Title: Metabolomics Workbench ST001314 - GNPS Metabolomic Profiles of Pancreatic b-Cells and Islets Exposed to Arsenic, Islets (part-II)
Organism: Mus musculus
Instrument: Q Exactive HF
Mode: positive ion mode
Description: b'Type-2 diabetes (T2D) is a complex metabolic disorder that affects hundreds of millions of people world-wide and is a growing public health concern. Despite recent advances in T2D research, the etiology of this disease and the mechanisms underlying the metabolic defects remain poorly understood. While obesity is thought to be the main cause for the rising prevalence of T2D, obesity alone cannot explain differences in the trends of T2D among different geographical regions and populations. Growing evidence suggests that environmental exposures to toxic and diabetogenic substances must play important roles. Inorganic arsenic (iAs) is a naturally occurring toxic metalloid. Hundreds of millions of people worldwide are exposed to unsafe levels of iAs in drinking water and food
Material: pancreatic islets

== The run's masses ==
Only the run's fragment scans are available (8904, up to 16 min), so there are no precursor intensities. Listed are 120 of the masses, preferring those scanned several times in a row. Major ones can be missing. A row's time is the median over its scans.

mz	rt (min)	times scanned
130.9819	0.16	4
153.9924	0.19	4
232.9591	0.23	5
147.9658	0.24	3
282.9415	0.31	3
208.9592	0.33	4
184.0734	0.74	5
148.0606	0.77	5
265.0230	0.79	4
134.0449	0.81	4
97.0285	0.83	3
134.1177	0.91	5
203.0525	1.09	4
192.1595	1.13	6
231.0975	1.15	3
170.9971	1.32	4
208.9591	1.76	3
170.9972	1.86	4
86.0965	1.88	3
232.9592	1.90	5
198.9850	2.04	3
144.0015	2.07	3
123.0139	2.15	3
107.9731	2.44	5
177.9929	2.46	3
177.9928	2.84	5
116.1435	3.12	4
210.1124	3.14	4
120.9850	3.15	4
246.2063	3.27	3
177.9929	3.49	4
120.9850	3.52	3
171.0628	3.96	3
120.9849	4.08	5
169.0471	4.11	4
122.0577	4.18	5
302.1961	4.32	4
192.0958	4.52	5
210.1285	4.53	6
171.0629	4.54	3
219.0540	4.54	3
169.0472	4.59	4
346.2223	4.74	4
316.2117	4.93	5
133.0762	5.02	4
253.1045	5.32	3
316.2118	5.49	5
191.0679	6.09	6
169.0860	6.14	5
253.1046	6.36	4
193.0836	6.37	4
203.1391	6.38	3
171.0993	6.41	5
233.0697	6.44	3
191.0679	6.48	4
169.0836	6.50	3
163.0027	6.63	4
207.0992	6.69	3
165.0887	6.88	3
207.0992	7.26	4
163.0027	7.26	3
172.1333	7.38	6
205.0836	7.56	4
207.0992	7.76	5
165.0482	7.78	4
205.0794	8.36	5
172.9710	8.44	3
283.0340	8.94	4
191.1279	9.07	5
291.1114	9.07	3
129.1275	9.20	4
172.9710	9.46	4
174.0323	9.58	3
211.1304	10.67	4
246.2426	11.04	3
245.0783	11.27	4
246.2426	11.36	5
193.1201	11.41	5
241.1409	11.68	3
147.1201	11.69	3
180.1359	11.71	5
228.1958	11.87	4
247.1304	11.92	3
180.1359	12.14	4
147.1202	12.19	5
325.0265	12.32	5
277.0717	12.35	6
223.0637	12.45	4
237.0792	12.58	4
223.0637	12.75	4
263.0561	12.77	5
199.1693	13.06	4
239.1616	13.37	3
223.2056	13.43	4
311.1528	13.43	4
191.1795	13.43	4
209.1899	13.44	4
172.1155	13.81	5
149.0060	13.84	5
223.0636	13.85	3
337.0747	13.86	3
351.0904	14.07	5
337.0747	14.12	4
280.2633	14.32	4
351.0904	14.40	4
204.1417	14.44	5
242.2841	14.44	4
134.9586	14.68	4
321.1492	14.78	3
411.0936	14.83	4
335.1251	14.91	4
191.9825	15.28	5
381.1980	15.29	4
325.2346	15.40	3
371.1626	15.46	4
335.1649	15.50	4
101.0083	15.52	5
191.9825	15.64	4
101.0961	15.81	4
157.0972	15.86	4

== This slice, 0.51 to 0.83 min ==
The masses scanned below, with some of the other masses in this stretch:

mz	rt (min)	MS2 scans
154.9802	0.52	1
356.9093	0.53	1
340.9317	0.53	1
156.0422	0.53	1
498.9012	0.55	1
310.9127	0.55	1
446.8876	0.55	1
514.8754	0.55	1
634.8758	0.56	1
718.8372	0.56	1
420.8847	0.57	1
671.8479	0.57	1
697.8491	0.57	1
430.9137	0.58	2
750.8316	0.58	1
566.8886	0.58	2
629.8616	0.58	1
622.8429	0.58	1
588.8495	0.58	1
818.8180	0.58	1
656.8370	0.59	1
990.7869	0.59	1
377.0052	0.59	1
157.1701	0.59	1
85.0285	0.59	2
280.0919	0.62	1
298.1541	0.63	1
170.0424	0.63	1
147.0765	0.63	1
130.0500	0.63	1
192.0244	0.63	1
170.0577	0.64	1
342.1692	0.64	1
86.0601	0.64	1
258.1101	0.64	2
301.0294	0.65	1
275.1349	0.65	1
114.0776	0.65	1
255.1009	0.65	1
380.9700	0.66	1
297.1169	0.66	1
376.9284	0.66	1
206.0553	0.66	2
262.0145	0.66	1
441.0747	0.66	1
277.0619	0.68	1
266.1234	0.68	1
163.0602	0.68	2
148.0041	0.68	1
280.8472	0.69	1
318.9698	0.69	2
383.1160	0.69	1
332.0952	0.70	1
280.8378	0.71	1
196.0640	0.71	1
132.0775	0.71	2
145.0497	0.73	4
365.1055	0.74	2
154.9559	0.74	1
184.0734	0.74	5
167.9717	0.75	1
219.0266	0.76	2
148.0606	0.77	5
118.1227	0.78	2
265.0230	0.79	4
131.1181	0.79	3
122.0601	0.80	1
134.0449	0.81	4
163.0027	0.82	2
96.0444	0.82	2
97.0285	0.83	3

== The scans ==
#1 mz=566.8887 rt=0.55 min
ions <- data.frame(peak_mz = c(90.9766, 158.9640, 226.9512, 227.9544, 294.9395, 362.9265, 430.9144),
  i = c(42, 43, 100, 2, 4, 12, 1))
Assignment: Reads as salt cluster ion.

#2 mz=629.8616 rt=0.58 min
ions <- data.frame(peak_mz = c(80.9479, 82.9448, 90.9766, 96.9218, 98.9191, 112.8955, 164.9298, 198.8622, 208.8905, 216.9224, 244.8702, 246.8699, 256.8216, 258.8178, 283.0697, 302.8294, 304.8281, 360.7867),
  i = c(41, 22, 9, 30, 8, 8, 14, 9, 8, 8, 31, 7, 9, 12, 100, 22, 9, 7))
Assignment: Reads as inorganic or metal-containing ion.

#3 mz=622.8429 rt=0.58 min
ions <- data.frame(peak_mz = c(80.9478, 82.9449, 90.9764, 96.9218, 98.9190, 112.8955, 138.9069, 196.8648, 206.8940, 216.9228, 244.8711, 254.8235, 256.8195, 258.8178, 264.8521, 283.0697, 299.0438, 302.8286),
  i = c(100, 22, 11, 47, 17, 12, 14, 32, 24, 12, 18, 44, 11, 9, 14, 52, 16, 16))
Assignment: Reads as inorganic or metal-containing ion.

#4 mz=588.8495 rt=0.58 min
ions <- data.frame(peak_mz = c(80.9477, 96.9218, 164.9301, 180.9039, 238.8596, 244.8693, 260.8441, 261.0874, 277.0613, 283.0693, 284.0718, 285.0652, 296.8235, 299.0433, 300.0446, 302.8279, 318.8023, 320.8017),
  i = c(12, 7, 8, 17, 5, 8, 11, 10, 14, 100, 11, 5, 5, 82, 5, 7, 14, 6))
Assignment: Reads as inorganic or metal-containing ion.

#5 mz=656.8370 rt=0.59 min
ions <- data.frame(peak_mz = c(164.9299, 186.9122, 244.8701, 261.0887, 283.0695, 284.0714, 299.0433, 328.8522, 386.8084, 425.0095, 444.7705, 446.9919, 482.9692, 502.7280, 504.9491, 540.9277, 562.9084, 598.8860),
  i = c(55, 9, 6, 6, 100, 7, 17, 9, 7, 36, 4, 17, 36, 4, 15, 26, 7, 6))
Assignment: Reads as inorganic or metal-containing ion.

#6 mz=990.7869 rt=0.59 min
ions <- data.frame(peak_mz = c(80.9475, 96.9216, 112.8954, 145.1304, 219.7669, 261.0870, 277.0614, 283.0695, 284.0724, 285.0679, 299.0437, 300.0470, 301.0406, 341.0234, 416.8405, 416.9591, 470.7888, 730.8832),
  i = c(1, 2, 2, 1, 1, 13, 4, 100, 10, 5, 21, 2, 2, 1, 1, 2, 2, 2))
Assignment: Likely salt cluster ion: C14H14O28Na14K+. This scan alone may not settle the call.

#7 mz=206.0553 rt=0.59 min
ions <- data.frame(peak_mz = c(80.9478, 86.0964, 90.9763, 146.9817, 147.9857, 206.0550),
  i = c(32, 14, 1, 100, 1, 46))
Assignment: Likely Phosphocholine, C[N+](C)(C)CCOP(=O)([O-])O (C5H14NO4P, [M+Na]+). Class: Organic phosphoric acids and derivatives.
Assigned peaks:
86.0964: C5H12N+
146.9817: C2H5NaO4P+ loss of C3H9N
206.0550: C5H14NNaO4P+ precursor
Ranked candidates for C5H14NO4P [M+Na]+:
Phosphocholine, C[N+](C)(C)CCOP(=O)([O-])O 73%
not listed 27%

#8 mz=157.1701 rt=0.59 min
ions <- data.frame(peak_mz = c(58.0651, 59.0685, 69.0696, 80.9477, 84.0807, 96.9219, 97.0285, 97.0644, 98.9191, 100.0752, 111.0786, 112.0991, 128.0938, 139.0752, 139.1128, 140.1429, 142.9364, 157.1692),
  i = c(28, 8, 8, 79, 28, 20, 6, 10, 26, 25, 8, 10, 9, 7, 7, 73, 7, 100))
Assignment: Ion C9H21N2+, likely [M+H]+ of C9H20N2; structure open.

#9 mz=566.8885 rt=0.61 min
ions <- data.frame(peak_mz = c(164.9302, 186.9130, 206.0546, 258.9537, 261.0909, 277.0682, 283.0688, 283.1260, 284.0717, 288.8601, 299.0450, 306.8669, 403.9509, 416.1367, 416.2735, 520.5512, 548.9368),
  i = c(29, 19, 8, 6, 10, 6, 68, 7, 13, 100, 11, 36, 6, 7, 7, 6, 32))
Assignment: Reads as salt cluster ion.

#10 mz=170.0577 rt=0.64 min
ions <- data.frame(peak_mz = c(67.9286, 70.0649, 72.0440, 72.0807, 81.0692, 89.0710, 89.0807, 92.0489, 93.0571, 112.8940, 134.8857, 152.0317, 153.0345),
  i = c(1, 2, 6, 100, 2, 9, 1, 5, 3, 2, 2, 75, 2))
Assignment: Ion C4H13NO4P+, likely [M+H]+ of C4H12NO4P; structure open. Class: Organic phosphoric acids and derivatives.
Assigned peaks:
72.0440: C3H6NO+
72.0807: C4H10N+ loss of H3PO4
Ranked candidates for C4H12NO4P [M+H]+:
Demanyl phosphate, CN(C)CCOP(=O)(O)O 36%
2-(ethylamino)ethyl dihydrogen phosphate, CCNCCOP(=O)(O)O 16%
3-aminobutan-2-yl dihydrogen phosphate, CC(N)C(C)OP(=O)(O)O 4%
not listed 44%

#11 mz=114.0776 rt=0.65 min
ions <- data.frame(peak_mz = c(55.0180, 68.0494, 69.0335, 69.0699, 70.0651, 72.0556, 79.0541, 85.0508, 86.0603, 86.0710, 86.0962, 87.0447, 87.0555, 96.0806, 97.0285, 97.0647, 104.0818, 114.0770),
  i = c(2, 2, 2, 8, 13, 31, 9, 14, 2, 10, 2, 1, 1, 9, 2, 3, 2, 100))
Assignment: Ion C3H8N5+, likely [M+H]+ of C3H7N5; structure open.

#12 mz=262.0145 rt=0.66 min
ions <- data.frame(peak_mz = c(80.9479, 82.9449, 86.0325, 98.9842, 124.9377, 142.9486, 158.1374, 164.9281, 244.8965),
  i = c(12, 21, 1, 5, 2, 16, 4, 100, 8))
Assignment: Reads as inorganic or metal-containing ion.

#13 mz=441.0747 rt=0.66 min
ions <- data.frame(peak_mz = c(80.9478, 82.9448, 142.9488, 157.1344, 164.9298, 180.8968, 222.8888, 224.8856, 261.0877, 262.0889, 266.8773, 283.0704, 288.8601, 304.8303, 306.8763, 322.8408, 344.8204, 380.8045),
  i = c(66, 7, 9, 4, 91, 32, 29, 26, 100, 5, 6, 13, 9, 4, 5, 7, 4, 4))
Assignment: Reads as inorganic or metal-containing ion.

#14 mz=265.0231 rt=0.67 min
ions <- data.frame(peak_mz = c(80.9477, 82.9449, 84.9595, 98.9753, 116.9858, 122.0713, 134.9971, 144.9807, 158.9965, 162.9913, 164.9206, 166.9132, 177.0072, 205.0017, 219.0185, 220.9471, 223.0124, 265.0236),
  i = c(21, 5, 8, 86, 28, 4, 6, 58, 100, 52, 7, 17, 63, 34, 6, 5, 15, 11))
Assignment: Likely calcium adduct ion: CaC7H13O8+.

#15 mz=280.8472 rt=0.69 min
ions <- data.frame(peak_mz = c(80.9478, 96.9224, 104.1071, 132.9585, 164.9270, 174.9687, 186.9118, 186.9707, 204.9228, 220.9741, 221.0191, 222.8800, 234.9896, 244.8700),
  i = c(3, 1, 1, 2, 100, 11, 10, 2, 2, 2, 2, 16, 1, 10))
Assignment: Reads as inorganic or metal-containing ion.

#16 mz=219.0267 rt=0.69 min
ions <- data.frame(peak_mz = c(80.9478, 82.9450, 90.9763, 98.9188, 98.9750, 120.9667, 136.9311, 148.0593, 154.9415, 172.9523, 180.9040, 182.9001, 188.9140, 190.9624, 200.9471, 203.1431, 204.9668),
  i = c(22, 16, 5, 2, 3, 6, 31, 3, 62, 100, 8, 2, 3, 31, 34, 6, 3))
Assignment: Reads as inorganic or metal-containing ion.

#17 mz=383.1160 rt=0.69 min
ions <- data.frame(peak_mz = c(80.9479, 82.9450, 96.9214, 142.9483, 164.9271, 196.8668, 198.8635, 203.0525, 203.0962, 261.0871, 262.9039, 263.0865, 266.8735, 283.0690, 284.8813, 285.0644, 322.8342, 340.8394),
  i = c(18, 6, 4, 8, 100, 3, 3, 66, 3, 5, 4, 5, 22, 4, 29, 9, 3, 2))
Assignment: Best ion formula, uncertain: C12H24NaO12+. This ion alone may not settle the call. Much of the strong signal is not assigned to this ion.

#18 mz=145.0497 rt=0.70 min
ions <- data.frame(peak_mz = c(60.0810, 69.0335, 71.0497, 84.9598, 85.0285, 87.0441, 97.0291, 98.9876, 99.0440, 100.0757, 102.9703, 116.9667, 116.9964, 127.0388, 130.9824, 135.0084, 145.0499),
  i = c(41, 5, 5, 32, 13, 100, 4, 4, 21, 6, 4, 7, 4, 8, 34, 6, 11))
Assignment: Best ion formula, uncertain: C6H9O4+.
Assigned peaks:
69.0335: C4H5O+ loss of C2H4O3
71.0497: C4H7O+ loss of C2H2O3
85.0285: C4H5O2+ loss of C2H4O2
87.0441: C4H7O2+ loss of C2H2O2
99.0440: C5H7O2+ loss of CH2O2
127.0388: C6H7O3+ loss of H2O
145.0499: C6H9O4+ precursor

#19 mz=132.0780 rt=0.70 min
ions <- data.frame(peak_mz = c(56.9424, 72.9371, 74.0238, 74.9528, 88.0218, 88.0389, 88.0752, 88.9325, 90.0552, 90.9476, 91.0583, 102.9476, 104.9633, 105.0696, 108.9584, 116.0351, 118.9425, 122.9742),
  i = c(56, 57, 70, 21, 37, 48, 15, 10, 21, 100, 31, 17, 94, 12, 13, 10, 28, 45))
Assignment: No confident formula. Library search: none.

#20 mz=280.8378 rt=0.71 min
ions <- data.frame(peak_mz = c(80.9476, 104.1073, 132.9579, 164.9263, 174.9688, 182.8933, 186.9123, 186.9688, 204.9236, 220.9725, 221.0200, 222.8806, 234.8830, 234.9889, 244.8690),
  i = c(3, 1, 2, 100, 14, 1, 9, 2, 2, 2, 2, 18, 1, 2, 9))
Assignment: Reads as inorganic or metal-containing ion.

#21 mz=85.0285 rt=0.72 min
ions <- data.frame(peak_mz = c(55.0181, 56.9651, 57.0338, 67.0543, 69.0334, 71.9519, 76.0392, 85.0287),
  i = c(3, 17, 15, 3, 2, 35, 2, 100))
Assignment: Ion C4H5O2+, likely [M+H]+ of C4H4O2; structure open.

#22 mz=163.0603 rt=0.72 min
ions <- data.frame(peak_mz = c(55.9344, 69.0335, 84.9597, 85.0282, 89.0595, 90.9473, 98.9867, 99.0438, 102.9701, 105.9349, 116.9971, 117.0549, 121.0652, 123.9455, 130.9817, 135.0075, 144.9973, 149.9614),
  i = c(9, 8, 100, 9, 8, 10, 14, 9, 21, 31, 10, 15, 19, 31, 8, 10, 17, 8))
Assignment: Best ion formula, uncertain: C6H11O5+. Much of the strong signal is not assigned to this ion.

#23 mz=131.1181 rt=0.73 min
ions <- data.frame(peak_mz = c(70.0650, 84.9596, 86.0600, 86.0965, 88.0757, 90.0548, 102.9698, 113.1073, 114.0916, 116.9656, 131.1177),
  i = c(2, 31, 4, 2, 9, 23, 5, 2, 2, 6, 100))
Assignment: Best ion formula, uncertain: C6H15N2O+.

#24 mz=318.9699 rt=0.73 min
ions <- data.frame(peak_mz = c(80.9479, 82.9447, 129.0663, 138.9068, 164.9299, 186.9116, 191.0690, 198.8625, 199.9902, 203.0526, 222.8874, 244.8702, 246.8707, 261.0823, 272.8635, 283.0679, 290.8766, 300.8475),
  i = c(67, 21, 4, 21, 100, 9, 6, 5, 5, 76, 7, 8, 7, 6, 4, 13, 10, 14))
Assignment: Reads as inorganic or metal-containing ion.

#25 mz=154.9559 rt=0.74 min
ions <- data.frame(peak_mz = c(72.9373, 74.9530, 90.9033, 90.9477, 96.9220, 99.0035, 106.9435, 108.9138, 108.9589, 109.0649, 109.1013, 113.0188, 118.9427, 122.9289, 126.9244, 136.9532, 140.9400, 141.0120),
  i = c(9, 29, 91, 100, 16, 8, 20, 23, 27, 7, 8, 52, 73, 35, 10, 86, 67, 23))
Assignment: Reads as inorganic or metal-containing ion.

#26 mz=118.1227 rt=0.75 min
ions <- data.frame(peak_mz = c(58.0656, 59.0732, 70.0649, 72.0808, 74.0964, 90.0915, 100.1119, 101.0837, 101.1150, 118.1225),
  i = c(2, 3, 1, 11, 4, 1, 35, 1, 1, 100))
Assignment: Likely N,N-Diethylethanolamine, CCN(CC)CCO (C6H15NO, [M+H]+). Class: Organonitrogen compounds.
Assigned peaks:
58.0656: C3H8N+ loss of C3H8O
72.0808: C4H10N+ loss of C2H6O
74.0964: C4H12N+ loss of C2H4O
100.1119: C6H14N+ loss of H2O
118.1225: C6H16NO+ precursor
Ranked candidates for C6H15NO [M+H]+:
N,N-Diethylethanolamine, CCN(CC)CCO 89%
not listed 11%

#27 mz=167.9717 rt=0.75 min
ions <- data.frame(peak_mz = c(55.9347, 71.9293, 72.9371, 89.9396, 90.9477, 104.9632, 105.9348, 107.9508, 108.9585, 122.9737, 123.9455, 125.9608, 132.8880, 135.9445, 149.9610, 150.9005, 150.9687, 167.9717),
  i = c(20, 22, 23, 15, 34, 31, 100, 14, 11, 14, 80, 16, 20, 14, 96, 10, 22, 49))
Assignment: Reads as inorganic or metal-containing ion.

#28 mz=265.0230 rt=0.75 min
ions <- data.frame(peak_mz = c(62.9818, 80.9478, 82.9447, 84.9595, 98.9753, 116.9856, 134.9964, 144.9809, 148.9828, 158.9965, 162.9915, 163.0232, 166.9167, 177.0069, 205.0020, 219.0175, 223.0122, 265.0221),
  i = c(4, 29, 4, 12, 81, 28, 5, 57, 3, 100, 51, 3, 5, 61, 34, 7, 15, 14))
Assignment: Likely calcium adduct ion: CaC7H13O8+.

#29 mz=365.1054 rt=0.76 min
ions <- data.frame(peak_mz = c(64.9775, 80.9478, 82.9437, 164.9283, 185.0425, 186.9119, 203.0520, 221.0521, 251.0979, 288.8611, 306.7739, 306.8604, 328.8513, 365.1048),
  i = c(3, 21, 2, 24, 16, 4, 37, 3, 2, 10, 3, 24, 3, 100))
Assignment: Ion C12H22NaO11+, likely [M+Na]+ of C12H22O11; structure open.

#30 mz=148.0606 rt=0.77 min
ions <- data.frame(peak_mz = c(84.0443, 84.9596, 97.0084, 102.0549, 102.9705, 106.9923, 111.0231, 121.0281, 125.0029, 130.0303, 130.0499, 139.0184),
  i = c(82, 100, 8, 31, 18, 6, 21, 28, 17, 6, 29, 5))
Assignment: Likely glutamic acid, NC(CCC(=O)O)C(=O)O (C5H9NO4, [M+H]+).

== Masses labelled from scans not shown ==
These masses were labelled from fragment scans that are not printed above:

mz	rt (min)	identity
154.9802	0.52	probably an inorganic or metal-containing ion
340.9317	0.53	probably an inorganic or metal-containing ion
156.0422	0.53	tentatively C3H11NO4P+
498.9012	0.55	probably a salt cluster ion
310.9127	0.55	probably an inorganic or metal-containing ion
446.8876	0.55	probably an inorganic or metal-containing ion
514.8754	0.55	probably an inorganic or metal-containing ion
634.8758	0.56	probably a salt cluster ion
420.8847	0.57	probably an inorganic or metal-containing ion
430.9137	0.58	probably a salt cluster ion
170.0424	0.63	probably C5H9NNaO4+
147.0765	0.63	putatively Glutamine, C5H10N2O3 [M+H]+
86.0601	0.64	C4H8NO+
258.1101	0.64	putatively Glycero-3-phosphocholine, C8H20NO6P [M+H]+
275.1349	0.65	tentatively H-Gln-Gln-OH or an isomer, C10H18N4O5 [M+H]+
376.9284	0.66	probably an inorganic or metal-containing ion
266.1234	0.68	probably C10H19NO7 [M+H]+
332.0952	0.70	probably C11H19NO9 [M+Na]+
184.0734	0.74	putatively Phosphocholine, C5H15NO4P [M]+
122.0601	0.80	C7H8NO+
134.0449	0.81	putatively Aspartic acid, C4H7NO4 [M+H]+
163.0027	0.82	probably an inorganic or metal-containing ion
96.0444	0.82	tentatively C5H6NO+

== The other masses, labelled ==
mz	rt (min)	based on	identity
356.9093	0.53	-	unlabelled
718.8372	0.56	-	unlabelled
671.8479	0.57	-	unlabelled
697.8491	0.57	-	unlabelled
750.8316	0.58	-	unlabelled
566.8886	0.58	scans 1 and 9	probably a salt cluster ion
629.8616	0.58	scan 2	probably an inorganic or metal-containing ion
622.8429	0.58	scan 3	probably an inorganic or metal-containing ion
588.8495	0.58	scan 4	probably an inorganic or metal-containing ion
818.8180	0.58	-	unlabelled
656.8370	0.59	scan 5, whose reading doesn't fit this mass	unlabelled
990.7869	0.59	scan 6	probably a salt cluster ion
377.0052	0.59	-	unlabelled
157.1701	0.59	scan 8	probably C9H20N2 [M+H]+
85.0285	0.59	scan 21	probably C4H4O2 [M+H]+
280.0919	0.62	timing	probably [M+Na]+ of the molecule that gives 258.1101 (putatively Glycero-3-phosphocholine)
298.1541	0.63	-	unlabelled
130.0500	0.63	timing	probably [M+H-NH3]+ of the molecule that gives 147.0765 (putatively Glutamine)
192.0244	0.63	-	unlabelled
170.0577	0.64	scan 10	probably C4H12NO4P [M+H]+
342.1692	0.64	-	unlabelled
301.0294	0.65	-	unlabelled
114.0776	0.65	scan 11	probably C3H7N5 [M+H]+
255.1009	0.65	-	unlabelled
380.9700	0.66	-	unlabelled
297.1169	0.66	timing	probably [M+Na]+ of the molecule that gives 275.1349 (tentatively H-Gln-Gln-OH or an isomer)
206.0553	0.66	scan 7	likely Phosphocholine, C5H14NO4P [M+Na]+
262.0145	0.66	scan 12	probably an inorganic or metal-containing ion
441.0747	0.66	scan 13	probably an inorganic or metal-containing ion
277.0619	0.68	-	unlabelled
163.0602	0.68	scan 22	tentatively C6H11O5+ (the spectrum may be mixed)
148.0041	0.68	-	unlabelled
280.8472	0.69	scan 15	probably an inorganic or metal-containing ion
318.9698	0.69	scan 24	probably an inorganic or metal-containing ion
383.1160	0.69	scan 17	tentatively C12H24NaO12+ (the spectrum may be mixed)
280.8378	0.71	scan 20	probably an inorganic or metal-containing ion
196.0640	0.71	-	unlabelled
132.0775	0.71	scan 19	unlabelled
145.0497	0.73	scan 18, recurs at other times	tentatively C6H9O4+ (perhaps background, or a peak's tail)
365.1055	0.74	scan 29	probably C12H22O11 [M+Na]+
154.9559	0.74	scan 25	probably an inorganic or metal-containing ion
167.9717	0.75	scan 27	probably an inorganic or metal-containing ion
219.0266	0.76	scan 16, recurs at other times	probably an inorganic or metal-containing ion (perhaps background, or a peak's tail)
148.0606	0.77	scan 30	likely glutamic acid, C5H9NO4 [M+H]+
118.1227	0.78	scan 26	likely N,N-Diethylethanolamine, C6H15NO [M+H]+, usually a lab contaminant
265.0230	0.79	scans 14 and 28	probably a calcium adduct ion
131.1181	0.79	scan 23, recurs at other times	tentatively C6H15N2O+ (perhaps background, or a peak's tail)
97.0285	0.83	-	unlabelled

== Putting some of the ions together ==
- At 0.63 min, 2 masses probably come from one molecule, putatively Glutamine (C5H10N2O3): 147.0765 [M+H]+ and 130.0500 [M+H-NH3]+.
- At 0.64 min, 2 masses probably come from one molecule, putatively Glycero-3-phosphocholine (C8H20NO6P): 258.1101 [M+H]+ and 280.0919 [M+Na]+.
- At 0.65 min, 2 masses probably come from one molecule, tentatively H-Gln-Gln-OH or an isomer (C10H18N4O5): 275.1349 [M+H]+ and 297.1169 [M+Na]+.